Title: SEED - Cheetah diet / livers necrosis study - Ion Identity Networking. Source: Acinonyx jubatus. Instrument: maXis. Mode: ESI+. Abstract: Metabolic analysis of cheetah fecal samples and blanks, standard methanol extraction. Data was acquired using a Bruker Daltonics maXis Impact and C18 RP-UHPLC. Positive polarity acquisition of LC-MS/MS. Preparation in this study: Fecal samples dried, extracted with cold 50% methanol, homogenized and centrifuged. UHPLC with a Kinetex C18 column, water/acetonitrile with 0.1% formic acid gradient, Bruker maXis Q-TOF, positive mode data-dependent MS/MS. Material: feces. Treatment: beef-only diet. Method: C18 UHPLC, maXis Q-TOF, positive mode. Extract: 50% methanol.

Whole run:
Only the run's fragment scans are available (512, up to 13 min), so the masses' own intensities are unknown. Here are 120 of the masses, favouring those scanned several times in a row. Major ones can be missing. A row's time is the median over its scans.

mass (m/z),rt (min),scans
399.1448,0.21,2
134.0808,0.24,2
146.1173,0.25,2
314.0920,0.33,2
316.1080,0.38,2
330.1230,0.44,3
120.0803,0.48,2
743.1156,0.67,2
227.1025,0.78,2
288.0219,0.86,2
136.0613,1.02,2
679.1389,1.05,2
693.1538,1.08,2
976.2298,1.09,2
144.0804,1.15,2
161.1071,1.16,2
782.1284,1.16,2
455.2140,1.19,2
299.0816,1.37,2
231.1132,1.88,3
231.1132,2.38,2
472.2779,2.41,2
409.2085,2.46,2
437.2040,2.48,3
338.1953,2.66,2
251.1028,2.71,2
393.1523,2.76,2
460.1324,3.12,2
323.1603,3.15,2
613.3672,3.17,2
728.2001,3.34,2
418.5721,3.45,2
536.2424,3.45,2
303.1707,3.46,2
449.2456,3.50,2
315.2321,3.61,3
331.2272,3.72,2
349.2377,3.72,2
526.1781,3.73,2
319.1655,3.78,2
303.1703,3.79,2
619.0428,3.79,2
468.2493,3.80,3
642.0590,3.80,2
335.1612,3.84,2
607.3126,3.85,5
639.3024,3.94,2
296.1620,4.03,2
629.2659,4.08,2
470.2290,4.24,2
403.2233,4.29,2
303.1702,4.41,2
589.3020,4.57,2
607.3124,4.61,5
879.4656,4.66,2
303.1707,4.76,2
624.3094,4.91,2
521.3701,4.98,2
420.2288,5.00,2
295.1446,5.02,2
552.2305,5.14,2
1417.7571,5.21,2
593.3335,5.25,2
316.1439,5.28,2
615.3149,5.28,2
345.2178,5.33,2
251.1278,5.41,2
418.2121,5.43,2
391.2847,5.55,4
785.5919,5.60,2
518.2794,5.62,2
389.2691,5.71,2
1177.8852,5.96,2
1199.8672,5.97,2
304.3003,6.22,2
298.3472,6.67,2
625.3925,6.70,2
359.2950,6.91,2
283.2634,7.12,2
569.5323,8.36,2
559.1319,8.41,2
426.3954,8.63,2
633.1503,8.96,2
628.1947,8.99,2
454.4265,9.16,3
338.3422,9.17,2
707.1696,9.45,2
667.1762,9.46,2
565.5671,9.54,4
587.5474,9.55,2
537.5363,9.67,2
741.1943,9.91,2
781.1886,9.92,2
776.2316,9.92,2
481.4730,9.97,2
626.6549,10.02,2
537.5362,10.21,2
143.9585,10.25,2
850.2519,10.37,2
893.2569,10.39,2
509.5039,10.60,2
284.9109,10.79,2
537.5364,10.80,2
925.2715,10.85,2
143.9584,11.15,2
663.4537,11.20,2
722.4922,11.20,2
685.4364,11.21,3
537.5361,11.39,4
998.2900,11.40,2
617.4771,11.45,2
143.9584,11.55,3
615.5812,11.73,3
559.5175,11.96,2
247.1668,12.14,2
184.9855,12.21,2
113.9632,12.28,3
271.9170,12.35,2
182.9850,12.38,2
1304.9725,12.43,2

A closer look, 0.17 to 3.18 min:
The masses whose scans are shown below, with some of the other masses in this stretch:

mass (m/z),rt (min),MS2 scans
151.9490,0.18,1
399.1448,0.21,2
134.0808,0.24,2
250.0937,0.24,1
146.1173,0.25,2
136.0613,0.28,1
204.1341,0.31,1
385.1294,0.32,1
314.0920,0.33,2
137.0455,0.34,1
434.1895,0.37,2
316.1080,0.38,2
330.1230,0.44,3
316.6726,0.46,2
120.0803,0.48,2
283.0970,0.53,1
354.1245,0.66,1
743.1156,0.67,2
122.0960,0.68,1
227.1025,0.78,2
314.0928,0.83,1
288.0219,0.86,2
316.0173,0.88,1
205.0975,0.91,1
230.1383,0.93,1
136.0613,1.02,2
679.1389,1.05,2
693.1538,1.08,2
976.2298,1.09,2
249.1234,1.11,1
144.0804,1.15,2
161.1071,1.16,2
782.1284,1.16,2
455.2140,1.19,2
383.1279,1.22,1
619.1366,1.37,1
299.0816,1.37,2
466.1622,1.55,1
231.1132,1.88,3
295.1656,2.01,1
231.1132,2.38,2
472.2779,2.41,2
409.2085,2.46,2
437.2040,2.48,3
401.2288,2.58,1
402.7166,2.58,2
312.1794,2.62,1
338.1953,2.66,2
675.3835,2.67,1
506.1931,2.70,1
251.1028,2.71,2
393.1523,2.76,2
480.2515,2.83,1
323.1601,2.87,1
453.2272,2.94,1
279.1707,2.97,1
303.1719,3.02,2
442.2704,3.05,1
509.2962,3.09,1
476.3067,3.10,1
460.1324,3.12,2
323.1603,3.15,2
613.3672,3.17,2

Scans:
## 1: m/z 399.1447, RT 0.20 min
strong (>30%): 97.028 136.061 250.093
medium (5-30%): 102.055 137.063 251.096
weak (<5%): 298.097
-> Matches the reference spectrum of S-adenosyl-L-methionine. Formula C15H22N6O5S, ion [M+H]+, structure C[S+](CCC(N)C(=O)[O-])CC1OC(n2cnc3c(N)ncnc32)C(O)C1O. A positional isomer or stereoisomer could give the same spectrum.
Assigned peaks: 97.028: C5H5O2+; 102.055: C4H8NO2+; 136.061: C5H6N5+ protonated adenine; 250.093: C10H12N5O3+ (C5H11NO2S lost); 298.097: C11H16N5O3S+ (C4H7NO2 lost)

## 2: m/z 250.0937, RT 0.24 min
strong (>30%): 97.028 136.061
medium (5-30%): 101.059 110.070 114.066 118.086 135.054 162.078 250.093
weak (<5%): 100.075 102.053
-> The ion is C10H12N5O3+. May be an in-source fragment. (p = 0.95).
Assigned peaks: 97.028: C5H5O2+ (C5H7N5O lost); 101.059: C5H9O2+ (C5H3N5O lost); 114.066: C4H8N3O+ (C6H4N2O2 lost); 136.061: C5H6N5+ (C5H6O3 lost); 250.093: C10H12N5O3+ (precursor)

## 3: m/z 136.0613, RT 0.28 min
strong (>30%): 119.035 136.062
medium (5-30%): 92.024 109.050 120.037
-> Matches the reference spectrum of Adenine. Formula C5H5N5, ion [M+H]+, structure Nc1ncnc2[nH]cnc12. A positional isomer or stereoisomer could give the same spectrum.
Assigned peaks: 92.024: C4H2N3+ (CH4N2 lost); 109.050: C4H5N4+ (HCN lost); 119.035: C5H3N4+ (NH3 lost); 136.062: C5H6N5+ (precursor)

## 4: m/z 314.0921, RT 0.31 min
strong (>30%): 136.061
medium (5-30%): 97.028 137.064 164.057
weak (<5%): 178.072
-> Level 2: 5'-Deoxy-5'-(methylsulfinyl)adenosine | C11H15N5O4S | [M+H]+ | CS(=O)CC1OC(n2cnc3c(N)ncnc32)C(O)C1O Regioisomers cannot be ruled out by MS2. Compound class: Nucleosides, nucleotides, and analogues / 5'-deoxyribonucleosides.
Assigned peaks: 97.028: C5H5O2+; 136.061: C5H6N5+ protonated adenine; 164.057: C6H6N5O+ (C5H10O3S lost); 178.072: C7H8N5O+ (C4H8O3S lost)

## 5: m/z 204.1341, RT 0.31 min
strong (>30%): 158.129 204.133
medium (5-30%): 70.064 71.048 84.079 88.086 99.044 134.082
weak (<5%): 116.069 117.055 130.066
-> Likely formula C8H17N3O3 ([M+H]+, ion C8H18N3O3+). (p = 0.75).
Assigned peaks: 70.064: C4H8N+ (C4H10N2O3 lost); 88.086: C3H10N3+ (C5H8O3 lost); 99.044: C5H7O2+ (C3H11N3O lost); 117.055: C5H9O3+ (C3H9N3 lost); 134.082: C5H12NO3+ (C3H6N2 lost); 158.129: C7H16N3O+ (CH2O2 lost); 204.133: C8H18N3O3+ (precursor)
Possible structures for C8H17N3O3 [M+H]+ (probability): CN=C(NC)NCCCC(O)C(=O)O (in silico) 14%; something else 86%

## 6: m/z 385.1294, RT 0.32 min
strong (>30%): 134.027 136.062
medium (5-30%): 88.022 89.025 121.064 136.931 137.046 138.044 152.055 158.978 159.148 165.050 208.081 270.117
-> [M+H]+ of C14H20N6O5S, probably S-adenosylhomocysteine, Nc1ncnc2c1ncn2C1OC(CSCCC(N)C(=O)O)C(O)C1O. (p = 0.85). Likely class: 5'-deoxyribonucleosides.
Assigned peaks: 88.022: C3H6NS+; 121.064: C8H9O+; 134.027: C4H8NO2S+; 136.062: C5H6N5+ protonated adenine; 137.046: C5H5N4O+; 165.050: C4H9N2O5+
Possible structures for C14H20N6O5S [M+H]+ (probability): S-adenosylhomocysteine, Nc1ncnc2c1ncn2C1OC(CSCCC(N)C(=O)O)C(O)C1O 85%; something else 15%

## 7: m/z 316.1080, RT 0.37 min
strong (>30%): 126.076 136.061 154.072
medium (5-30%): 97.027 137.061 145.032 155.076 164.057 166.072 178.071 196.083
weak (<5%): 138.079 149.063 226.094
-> By mass alone: 166.072 C6H8N5O+, 136.061 C5H6N5+. Commonly read as 136.061 (protonated adenine), though other structures fit.

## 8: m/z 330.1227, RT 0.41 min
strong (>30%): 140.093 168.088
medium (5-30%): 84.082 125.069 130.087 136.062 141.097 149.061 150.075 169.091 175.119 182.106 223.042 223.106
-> By mass alone: 168.088 C6H10N5O+, 140.093 C5H10N5+, 136.062 C5H6N5+.

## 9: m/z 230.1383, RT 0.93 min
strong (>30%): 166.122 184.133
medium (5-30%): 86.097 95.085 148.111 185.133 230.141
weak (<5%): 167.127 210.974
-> Likely formula C11H19NO4 ([M+H]+, ion C11H20NO4+). (p = 0.98). Likely class: Carboxylic acids and derivatives.
Assigned peaks: 86.097: C5H12N+ (C6H8O4 lost); 95.085: C7H11+ (C4H9NO4 lost); 148.111: C10H14N+; 166.122: C10H16NO+ (CH2O2 + H2O lost); 184.133: C10H18NO2+ (CH2O2 lost)

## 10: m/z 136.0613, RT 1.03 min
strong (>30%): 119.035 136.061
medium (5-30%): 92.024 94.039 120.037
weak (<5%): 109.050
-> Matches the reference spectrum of Adenine. Formula C5H5N5, ion [M+H]+, structure c12ncnc(N)c1nc[nH]2. Stereochemistry is not determined.
Assigned peaks: 92.024: C4H2N3+ (CH4N2 lost); 94.039: C4H4N3+ (CH2N2 lost); 109.050: C4H5N4+ (HCN lost); 119.035: C5H3N4+ (NH3 lost); 136.061: C5H6N5+ (precursor)

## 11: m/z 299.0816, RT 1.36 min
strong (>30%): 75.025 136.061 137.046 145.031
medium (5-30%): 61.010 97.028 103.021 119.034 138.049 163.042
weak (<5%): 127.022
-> The ion is C11H15N4O4S+. (p = 1.00). Likely class: 5'-deoxyribonucleosides.
Assigned peaks: 61.010: C2H5S+; 75.025: C3H7S+; 97.028: C5H5O2+; 103.021: C4H7OS+ (C7H8N4O3 lost); 119.034: C4H7O4+ (C7H8N4S lost); 127.022: C6H7OS+ (C5H8N4O3 lost); 137.046: C5H5N4O+ (C6H10O3S lost); 145.031: C6H9O2S+ (C5H6N4O2 lost); 163.042: C6H11O3S+ (C5H4N4O lost)

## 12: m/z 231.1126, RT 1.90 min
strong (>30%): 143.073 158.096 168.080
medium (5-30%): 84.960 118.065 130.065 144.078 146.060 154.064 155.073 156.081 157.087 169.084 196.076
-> [M+H]+ of Tetrahydroharman-3-carboxylic acid (C13H14N2O2); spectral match. c12[nH]c3ccccc3c1CC(C(=O)O)NC2C. Compound class: Alkaloids and derivatives / Harmala alkaloids.
Assigned peaks: 118.065: C8H8N+ (C5H7NO2 lost); 130.065: C9H8N+ indolylmethyl (quinolinium); 143.073: C10H9N+•; 146.060: C9H8NO+ (C4H7NO lost); 154.064: C11H8N+ (C2H7NO2 lost); 156.081: C11H10N+ (C2H5NO2 lost); 158.096: C11H12N+ (C2H3NO2 lost); 168.080: C12H10N+ (CH5NO2 lost)

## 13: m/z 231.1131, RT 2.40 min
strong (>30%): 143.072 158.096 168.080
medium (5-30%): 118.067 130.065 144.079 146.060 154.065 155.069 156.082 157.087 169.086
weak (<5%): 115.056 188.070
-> C13H14N2O2, seen as [M+H]+. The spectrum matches Tetrahydroharman-3-carboxylic acid, CC1NC(C(=O)O)Cc2c1[nH]c1ccccc21 (MSI level 2). A positional isomer or stereoisomer could give the same spectrum. Compound class: Harmala alkaloids.
Assigned peaks: 130.065: C9H8N+ indolylmethyl (quinolinium); 143.072: C10H9N+•; 146.060: C9H8NO+ (C4H7NO lost); 154.065: C11H8N+ (C2H7NO2 lost); 158.096: C11H12N+ (C2H3NO2 lost); 168.080: C12H10N+ (CH5NO2 lost); 188.070: C11H10NO2+ (C2H5N lost)

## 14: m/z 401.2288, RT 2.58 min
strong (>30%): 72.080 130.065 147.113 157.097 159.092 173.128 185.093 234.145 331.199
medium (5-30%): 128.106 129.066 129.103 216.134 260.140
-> By mass alone: 157.097 C7H13N2O2+, 147.113 C6H15N2O2+, 130.065 C9H8N+, 129.066 C5H9N2O2+, 128.106 C7H14NO+. Commonly read as 130.065 (indole methylene), though other structures fit.

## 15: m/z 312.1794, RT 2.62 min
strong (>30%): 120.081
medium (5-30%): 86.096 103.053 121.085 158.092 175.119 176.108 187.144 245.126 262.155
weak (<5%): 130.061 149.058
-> By mass alone: 120.081 C8H10N+, 86.096 C5H12N+. Commonly read as 120.081 (phenylalanine immonium), though other structures fit.

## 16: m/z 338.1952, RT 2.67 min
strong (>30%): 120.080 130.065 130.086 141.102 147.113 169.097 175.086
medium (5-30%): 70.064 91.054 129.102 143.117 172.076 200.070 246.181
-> By mass alone: 147.113 C6H15N2O2+, 143.117 C7H15N2O+, 141.102 C7H13N2O+, 130.086 C6H12NO2+, 130.065 C9H8N+, 129.102 C6H13N2O+, 120.080 C8H10N+, 91.054 C7H7+. Commonly read as 130.065 (indole methylene), 120.080 (phenylalanine immonium), 91.054 (benzyl or tropylium), though other structures fit.

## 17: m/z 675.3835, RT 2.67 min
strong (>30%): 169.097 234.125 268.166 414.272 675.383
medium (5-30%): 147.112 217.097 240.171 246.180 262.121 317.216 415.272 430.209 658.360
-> Likely formula C32H50N8O8 ([M+H]+, ion C32H51N8O8+). (p = 0.97). Likely class: Carboxylic acids and derivatives.
Assigned peaks: 147.112: C6H15N2O2+; 169.097: C8H13N2O2+; 217.097: C12H13N2O2+; 234.125: C14H18O3+•; 240.171: C12H22N3O2+; 246.180: C11H24N3O3+; 262.121: C16H14N4+•; 268.166: C15H24O4+•; 675.383: C32H51N8O8+ (precursor)
Possible structures for C32H50N8O8 [M+H]+ (probability): CC(NC(=O)C1CCCN1C(=O)C(Cc1ccccc1)NC(=O)C(N)CC(N)=O)C(=O)NC(C(=O)NC(CCCCN)C(=O)O)C(C)C (in silico) 22%; something else 78%

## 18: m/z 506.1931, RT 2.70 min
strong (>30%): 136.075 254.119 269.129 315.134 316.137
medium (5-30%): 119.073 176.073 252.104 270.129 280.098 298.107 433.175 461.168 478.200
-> Likely formula C27H27N3O7 ([M+H]+, ion C27H28N3O7+).

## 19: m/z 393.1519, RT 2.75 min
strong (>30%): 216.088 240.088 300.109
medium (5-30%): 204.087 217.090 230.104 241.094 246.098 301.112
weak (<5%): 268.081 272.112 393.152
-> [M+H]+ of C16H20N6O6; best candidate, uncertain: COC(=O)NC(C(=O)OC)C(O)Cc1c(C)nc2n(C)c3nc[nH]c3c(=O)n12. (p = 0.66). Likely class: Carboxylic acids and derivatives.
Assigned peaks: 216.088: C10H10N5O+ (C6H11NO5 lost); 230.104: C13H14N2O2+•; 240.088: C12H10N5O+ (C4H11NO5 lost); 246.098: C11H12N5O2+ (C5H9NO4 lost); 272.112: C12H18NO6+ (C4H3N5 lost); 300.109: C14H14N5O3+ (C2H7NO3 lost); 393.152: C16H21N6O6+ (precursor)
Possible structures for C16H20N6O6 [M+H]+ (probability): COC(=O)NC(C(=O)OC)C(O)Cc1c(C)nc2n(C)c3nc[nH]c3c(=O)n12 66%; COC(=O)NC(CC(O)c1c(C)nc2n(C)c3nc[nH]c3c(=O)n12)C(=O)OC (in silico) 3%; something else 31%

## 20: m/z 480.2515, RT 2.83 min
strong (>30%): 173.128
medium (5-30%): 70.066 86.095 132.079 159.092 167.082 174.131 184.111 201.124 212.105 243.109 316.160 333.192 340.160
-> By mass alone: 173.128 C8H17N2O2+, 159.092 C10H11N2+.

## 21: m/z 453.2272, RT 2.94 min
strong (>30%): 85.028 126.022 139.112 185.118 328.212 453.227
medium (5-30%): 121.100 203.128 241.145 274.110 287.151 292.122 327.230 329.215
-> Likely formula C19H36N2O8S ([M+H]+, ion C19H37N2O8S+). (p = 0.88).
Assigned peaks: 85.028: C4H5O2+; 121.100: C9H13+; 126.022: C2H8NO3S+; 139.112: C9H15O+; 185.118: C10H17O3+; 203.128: C10H19O4+; 241.145: C16H19NO+•; 274.110: C12H20NO4S+ (C7H17NO4 lost); 287.151: C17H21NO3+•; 328.212: C17H30NO5+ (C2H7NO3S lost); 453.227: C19H37N2O8S+ (precursor)
Possible structures for C19H36N2O8S [M+H]+ (probability): C[N+](C)(C)CC(CC(=O)[O-])OC(=O)CCCCCCCCC(=O)NCCS(=O)(=O)O (in silico) 21%; something else 79%

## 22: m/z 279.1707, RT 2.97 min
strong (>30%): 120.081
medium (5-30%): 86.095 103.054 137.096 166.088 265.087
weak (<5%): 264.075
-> [M+H]+ of C15H22N2O3; a weak lead is H-Phe-Leu-OH, CC(C)CC(NC(=O)C(N)Cc1ccccc1)C(=O)O or something close to it. (p = 0.53). Likely class: Carboxylic acids and derivatives.
Assigned peaks: 86.095: C5H12N+ (C10H11NO3 lost); 103.054: C8H7+ (C7H16N2O3 lost); 120.081: C8H10N+ (C7H13NO3 lost); 137.096: C9H13O+ (C6H10N2O2 lost)

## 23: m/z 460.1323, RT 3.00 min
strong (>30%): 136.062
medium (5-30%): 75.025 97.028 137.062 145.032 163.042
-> By mass alone: 136.062 C5H6N5+, 97.028 C5H5O2+. Commonly read as 136.062 (protonated adenine), though other structures fit.

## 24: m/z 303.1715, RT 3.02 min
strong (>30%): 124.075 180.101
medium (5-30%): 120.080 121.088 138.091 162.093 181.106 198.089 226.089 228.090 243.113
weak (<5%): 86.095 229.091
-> By mass alone: 138.091 C8H12NO+, 124.075 C7H10NO+. Ranked ion formulas (unconfirmed): C17H23N2O3+, score 0.09.

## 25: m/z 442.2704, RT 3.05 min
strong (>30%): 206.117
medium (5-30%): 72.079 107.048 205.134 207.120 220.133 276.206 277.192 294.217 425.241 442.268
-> Likely formula C25H35N3O4 ([M+H]+, ion C25H36N3O4+). (p = 0.86). Likely class: Phenols.
Assigned peaks: 107.048: C5H5N3+•; 206.117: C12H16NO2+; 220.133: C13H18NO2+; 276.206: C16H26N3O+ (C9H10O3 lost); 294.217: C16H28N3O2+ (C9H8O2 lost); 425.241: C25H33N2O4+ (NH3 lost); 442.268: C25H36N3O4+ (precursor)
Possible structures for C25H35N3O4 [M+H]+ (probability): NCCCCN(CCCNC(=O)CCc1ccc(O)cc1)C(=O)CCc1ccc(O)cc1 (in silico) 11%; O=C(CCc1ccc(O)cc1)NCCCCNCCCNC(=O)CCc1ccc(O)cc1 (in silico) 5%; something else 84%

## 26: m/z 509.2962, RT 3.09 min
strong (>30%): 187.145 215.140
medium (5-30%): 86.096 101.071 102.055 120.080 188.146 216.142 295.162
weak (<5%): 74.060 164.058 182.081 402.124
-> Likely formula C25H40N4O7 ([M+H]+, ion C25H41N4O7+).

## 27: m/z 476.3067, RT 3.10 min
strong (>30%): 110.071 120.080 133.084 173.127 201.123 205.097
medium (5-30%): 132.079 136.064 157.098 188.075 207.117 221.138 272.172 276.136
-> Ion formula probably C20H46NO11+. A better scan would help confirm this. Much of the strong signal is not assigned to this ion.

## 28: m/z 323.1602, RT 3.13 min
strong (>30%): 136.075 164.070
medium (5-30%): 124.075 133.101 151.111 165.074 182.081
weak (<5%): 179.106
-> The ion is C16H23N2O5+. (p = 0.98).
Assigned peaks: 124.075: C7H10NO+ (C9H13NO4 lost); 133.101: C10H13+ (C6H10N2O5 lost); 136.075: C8H10NO+ (C8H13NO4 lost); 151.111: C10H15O+ (C6H8N2O4 lost); 164.070: C9H10NO2+ (C7H13NO3 lost); 179.106: C11H15O2+ (C5H8N2O3 lost); 182.081: C9H12NO3+ (C7H11NO2 lost)

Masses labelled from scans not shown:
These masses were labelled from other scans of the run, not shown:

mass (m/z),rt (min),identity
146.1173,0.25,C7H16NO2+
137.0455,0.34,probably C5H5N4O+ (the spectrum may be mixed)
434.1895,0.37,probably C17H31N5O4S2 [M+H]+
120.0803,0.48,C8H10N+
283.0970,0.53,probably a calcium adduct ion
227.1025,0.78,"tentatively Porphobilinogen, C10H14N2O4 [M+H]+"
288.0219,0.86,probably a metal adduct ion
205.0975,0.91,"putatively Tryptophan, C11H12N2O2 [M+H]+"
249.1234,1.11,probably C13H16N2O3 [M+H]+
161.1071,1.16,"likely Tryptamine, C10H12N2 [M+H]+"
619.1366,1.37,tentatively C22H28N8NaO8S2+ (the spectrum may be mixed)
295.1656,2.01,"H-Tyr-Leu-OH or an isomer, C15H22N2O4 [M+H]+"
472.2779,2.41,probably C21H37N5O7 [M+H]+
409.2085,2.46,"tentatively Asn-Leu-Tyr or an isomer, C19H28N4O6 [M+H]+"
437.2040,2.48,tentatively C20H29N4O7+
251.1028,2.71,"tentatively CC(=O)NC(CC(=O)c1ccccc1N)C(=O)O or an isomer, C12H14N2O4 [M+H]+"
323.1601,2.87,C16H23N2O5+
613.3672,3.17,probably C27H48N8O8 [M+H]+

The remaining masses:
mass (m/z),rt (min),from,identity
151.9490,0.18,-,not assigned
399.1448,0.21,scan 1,"putatively S-adenosyl-L-methionine, C15H22N6O5S [M+H]+"
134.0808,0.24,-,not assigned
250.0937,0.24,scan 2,probably C10H12N5O3+
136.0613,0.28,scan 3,"putatively Adenine, C5H5N5 [M+H]+"
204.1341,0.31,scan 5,probably C8H17N3O3 [M+H]+
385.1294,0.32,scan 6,"likely S-adenosylhomocysteine, C14H20N6O5S [M+H]+"
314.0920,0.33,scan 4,"putatively 5'-Deoxy-5'-(methylsulfinyl)adenosine, C11H15N5O4S [M+H]+"
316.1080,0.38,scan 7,not assigned
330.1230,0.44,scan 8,not assigned
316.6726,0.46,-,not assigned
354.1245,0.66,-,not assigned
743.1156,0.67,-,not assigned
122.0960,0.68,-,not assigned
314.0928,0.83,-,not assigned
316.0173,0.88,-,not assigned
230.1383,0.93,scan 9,probably C11H19NO4 [M+H]+
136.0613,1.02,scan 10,"putatively Adenine, C5H5N5 [M+H]+"
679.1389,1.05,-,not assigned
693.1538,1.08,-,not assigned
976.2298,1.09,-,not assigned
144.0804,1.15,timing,probably [M+H-NH3]+ of the molecule that gives 161.1071 (likely Tryptamine)
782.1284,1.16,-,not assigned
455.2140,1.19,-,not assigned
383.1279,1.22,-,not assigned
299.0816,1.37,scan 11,C11H15N4O4S+
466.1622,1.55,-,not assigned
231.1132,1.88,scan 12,"putatively Tetrahydroharman-3-carboxylic acid, C13H14N2O2 [M+H]+"
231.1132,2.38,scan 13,"putatively Tetrahydroharman-3-carboxylic acid, C13H14N2O2 [M+H]+"
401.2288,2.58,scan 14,not assigned
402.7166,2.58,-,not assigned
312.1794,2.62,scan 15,not assigned
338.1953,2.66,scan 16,not assigned
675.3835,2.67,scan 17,probably C32H50N8O8 [M+H]+
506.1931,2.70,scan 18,probably C27H27N3O7 [M+H]+
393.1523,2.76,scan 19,"tentatively COC(=O)NC(C(=O)OC)C(O)Cc1c(C)nc2n(C)c3nc[nH]c3c(=O)n12, C16H20N6O6 [M+H]+"
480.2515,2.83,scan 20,not assigned
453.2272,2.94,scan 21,probably C19H36N2O8S [M+H]+
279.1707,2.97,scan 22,"tentatively H-Phe-Leu-OH or an isomer, C15H22N2O3 [M+H]+"
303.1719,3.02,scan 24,not assigned
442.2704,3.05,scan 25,probably C25H35N3O4 [M+H]+
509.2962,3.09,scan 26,probably C25H40N4O7 [M+H]+
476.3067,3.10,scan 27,tentatively C20H46NO11+ (the spectrum may be mixed)
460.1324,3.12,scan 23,not assigned
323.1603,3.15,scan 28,C16H23N2O5+

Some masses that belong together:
- At 1.16 min, 2 masses probably come from one molecule, likely Tryptamine (C10H12N2): 161.1071 [M+H]+ and 144.0804 [M+H-NH3]+.